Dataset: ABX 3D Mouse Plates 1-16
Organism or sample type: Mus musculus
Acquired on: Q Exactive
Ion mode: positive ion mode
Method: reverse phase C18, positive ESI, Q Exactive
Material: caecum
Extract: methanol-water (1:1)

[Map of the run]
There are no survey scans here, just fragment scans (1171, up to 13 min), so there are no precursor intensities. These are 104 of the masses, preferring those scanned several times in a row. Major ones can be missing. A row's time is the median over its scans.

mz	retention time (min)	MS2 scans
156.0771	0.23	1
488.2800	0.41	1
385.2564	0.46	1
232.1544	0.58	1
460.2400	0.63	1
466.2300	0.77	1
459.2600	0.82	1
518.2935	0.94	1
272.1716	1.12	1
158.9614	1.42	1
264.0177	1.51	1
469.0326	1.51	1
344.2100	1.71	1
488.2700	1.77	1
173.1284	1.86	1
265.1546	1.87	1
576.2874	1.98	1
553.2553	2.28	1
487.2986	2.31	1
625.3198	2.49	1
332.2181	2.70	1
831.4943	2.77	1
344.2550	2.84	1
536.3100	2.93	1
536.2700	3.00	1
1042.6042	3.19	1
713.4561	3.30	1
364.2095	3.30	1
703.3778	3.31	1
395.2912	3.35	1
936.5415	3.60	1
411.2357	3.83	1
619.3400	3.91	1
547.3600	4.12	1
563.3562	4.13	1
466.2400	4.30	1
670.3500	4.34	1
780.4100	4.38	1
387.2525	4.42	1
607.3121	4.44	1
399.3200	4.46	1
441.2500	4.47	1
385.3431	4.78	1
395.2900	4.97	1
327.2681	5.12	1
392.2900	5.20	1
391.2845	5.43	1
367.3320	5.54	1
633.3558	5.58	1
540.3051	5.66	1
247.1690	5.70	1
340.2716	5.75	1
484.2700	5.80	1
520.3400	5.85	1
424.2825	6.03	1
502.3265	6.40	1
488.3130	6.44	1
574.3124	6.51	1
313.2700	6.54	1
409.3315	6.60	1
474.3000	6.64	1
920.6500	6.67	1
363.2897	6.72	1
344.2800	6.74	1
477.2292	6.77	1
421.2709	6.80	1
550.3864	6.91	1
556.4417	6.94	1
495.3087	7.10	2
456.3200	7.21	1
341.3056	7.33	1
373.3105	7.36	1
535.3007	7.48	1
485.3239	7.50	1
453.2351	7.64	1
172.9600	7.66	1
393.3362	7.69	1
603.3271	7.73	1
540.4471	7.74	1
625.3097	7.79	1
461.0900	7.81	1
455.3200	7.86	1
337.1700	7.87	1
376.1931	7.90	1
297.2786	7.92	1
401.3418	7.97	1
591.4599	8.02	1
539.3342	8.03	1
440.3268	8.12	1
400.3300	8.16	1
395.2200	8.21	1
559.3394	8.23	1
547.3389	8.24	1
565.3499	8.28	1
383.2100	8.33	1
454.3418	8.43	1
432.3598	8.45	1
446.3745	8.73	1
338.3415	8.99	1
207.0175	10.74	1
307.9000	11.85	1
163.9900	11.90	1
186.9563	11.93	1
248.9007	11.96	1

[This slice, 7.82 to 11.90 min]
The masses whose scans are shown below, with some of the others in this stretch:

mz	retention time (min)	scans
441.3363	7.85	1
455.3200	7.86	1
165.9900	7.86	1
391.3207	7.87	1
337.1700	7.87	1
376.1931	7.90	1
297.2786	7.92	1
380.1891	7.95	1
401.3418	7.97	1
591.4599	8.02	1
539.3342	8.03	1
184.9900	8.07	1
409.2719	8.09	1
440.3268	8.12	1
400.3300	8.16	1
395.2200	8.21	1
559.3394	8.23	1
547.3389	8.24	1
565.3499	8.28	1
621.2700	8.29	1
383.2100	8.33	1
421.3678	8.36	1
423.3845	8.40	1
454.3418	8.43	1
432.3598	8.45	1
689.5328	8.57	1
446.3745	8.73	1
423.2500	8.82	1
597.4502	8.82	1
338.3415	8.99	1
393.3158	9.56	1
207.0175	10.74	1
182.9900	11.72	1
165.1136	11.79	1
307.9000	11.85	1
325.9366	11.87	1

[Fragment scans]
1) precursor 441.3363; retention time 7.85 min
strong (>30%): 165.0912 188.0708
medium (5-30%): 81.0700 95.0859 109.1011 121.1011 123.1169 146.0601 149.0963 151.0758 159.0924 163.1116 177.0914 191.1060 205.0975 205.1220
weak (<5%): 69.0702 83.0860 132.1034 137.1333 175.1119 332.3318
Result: Ion formula probably C29H45O3+. Likely class: Prenol lipids.
Structure candidates for C29H44O3 [M+H]+, most likely first:
Vatiquinone, CC(C)=CCCC(C)=CCCC(C)=CCCC(C)(O)CCC1=C(C)C(=O)C(C)=C(C)C1=O, p=0.47
13'-hydroxy-alpha-tocotrienol, CC(=CCCC(C)=CCCC(C)=CCCC1(C)CCc2c(C)c(O)c(C)c(C)c2O1)CO, p=0.07
none of these, p=0.46
Peak assignments:
69.0702 = C5H9+
81.0700 = C6H9+
95.0859 = C7H11+
109.1011 = C8H13+
121.1011 = C9H13+
123.1169 = C9H15+
137.1333 = C10H17+
149.0963 = C10H13O+
151.0758 = C9H11O2+
163.1116 = C11H15O+
165.0912 = C10H13O2+
175.1119 = C12H15O+
177.0914 = C11H13O2+
191.1060 = C12H15O2+
205.1220 = C13H17O2+

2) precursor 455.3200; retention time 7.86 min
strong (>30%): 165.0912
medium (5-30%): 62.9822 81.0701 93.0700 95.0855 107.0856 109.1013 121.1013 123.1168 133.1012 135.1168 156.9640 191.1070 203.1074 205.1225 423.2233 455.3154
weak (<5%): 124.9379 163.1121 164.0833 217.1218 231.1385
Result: Fragments with one fitting formula: 135.1168 C10H15+, 133.1012 C10H13+, 123.1168 C9H15+, 121.1013 C9H13+, 109.1013 C8H13+, 107.0856 C8H11+, 95.0855 C7H11+, 93.0700 C7H9+, 81.0701 C6H9+. No formula scored well. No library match.

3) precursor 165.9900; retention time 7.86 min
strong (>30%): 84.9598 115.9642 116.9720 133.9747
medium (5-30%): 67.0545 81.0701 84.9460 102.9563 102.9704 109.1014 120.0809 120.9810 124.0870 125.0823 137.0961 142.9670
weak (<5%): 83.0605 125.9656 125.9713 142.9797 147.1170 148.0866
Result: Likely inorganic or metal-containing ion.

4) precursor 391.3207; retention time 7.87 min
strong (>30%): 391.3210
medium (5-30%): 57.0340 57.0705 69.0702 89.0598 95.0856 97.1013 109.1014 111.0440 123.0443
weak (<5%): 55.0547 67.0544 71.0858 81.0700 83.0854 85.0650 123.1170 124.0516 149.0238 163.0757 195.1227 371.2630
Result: C25H43O3+; most likely C25H42O3 as [M+H]+. No structure assigned.
Structure candidates for C25H42O3 [M+H]+, most likely first:
CCC(=O)CCCCCCCCCCCCCCCCc1cc(O)cc(O)c1 (in silico), p=0.15
1-(3,5-dihydroxyphenyl)nonadecan-1-one, CCCCCCCCCCCCCCCCCCC(=O)c1cc(O)cc(O)c1, p=0.06
none of these, p=0.79
Peak assignments:
55.0547 = C4H7+
57.0340 = C3H5O+
57.0705 = C4H9+
67.0544 = C5H7+
69.0702 = C5H9+
71.0858 = C5H11+
81.0700 = C6H9+
83.0854 = C6H11+
85.0650 = C5H9O+
95.0856 = C7H11+
97.1013 = C7H13+
109.1014 = C8H13+
111.0440 = C6H7O2+
123.0443 = C7H7O2+
123.1170 = C9H15+
124.0516 = C7H8O2+•
163.0757 = C10H11O2+
391.3210 = C25H43O3+ (precursor)

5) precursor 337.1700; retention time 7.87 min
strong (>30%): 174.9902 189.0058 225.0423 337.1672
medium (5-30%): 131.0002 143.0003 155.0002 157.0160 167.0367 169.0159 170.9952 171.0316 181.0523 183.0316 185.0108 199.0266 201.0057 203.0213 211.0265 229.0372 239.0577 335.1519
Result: Probably not a sample metabolite as such: nickel adduct ion, NiC15H35O2S+.

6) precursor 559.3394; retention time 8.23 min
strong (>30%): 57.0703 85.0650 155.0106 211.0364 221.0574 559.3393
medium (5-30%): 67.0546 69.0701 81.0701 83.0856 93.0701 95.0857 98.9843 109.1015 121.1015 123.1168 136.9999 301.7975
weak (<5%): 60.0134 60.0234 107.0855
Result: Fragments with one fitting formula: 123.1168 C9H15+, 121.1015 C9H13+, 109.1015 C8H13+, 95.0857 C7H11+, 93.0701 C7H9+, 85.0650 C5H9O+, 83.0856 C6H11+, 81.0701 C6H9+, 69.0701 C5H9+, 67.0546 C5H7+, 57.0703 C4H9+. Candidate ion formulas, none certain: C29H52O8P+ 0.37. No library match.

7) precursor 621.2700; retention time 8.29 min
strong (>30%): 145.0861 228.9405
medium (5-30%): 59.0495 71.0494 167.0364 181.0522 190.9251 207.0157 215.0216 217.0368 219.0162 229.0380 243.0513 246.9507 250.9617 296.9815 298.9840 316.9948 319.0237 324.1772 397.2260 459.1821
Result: Fragments with one fitting formula: 145.0861 C7H13O3+, 71.0494 C4H7O+, 59.0495 C3H7O+. No formula scored well. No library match.

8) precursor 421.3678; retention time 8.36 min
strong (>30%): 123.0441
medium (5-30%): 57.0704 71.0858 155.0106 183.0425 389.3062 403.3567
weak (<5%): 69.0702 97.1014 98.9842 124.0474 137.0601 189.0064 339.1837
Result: C27H49O3+; most likely C27H48O3 as [M+H]+. No structure assigned.
Structure candidates for C27H48O3 [M+H]+, most likely first:
(2,4-didecoxyphenyl)methanol, CCCCCCCCCCOc1ccc(CO)c(OCCCCCCCCCC)c1, p=0.10
5-(2-hydroxyhenicosyl)benzene-1,3-diol, CCCCCCCCCCCCCCCCCCCC(O)Cc1cc(O)cc(O)c1 (in silico), p=0.04
none of these, p=0.86
Peak assignments:
57.0704 = C4H9+
71.0858 = C5H11+
123.0441 = C7H7O2+
403.3567 = C27H47O2+ (H2O lost)

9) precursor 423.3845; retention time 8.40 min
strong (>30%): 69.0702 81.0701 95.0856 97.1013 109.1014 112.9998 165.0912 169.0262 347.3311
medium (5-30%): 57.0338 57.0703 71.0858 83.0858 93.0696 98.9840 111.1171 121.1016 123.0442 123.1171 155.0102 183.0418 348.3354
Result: Fragments with one fitting formula: 123.1171 C9H15+, 123.0442 C7H7O2+, 121.1016 C9H13+, 111.1171 C8H15+, 109.1014 C8H13+, 97.1013 C7H13+, 95.0856 C7H11+, 93.0696 C7H9+, 83.0858 C6H11+, 81.0701 C6H9+, 71.0858 C5H11+, 69.0702 C5H9+, 57.0703 C4H9+, 57.0338 C3H5O+. No formula scored well. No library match.

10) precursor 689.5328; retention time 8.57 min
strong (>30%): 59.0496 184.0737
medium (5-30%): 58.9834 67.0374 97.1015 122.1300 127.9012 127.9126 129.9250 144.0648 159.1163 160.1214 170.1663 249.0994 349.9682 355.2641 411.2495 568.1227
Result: Fragments with one fitting formula: 159.1163 C12H15+, 97.1015 C7H13+, 59.0496 C3H7O+. No formula scored well. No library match.

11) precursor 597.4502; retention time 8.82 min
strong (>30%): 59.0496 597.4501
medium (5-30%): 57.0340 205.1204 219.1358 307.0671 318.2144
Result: Fragments with one fitting formula: 59.0496 C3H7O+, 57.0340 C3H5O+. No formula scored well. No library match.

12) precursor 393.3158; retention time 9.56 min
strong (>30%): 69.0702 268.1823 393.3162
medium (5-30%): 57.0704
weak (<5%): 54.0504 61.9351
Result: Ion formula probably C28H41O+. Likely class: Steroids and steroid derivatives. A better scan would help confirm this.
Peak assignments:
57.0704 = C4H9+
69.0702 = C5H9+
268.1823 = C19H24O+•
393.3162 = C28H41O+ (precursor)

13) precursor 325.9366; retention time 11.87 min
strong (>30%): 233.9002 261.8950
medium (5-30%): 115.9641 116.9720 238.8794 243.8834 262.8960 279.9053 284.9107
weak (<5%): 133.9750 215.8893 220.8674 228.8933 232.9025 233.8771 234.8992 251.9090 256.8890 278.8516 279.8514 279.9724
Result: Likely inorganic or metal-containing ion.

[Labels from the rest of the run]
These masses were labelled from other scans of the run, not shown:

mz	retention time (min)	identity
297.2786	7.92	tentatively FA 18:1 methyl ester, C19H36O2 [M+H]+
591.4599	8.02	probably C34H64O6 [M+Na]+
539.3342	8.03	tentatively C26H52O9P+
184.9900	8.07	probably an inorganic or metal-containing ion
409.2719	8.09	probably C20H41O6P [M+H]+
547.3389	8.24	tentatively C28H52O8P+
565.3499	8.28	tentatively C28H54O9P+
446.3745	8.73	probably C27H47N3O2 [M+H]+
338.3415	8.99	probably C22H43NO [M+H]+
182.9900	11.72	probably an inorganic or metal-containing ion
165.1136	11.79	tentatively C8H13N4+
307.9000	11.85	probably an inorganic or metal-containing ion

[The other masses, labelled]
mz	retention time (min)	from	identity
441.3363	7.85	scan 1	tentatively C29H45O3+
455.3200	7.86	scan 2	unassigned
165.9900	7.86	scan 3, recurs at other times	probably an inorganic or metal-containing ion (perhaps background, or a peak's tail)
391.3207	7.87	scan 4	probably C25H42O3 [M+H]+
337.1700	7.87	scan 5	probably a nickel adduct ion
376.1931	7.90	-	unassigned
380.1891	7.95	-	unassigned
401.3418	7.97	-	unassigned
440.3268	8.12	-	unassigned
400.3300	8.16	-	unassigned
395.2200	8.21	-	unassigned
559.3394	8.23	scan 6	unassigned
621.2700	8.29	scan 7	unassigned
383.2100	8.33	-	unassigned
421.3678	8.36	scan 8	probably C27H48O3 [M+H]+
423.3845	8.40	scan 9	unassigned
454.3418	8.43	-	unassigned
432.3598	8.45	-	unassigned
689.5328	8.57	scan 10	unassigned
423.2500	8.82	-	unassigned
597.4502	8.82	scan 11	unassigned
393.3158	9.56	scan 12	tentatively C28H41O+
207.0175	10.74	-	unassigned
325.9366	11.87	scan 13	probably an inorganic or metal-containing ion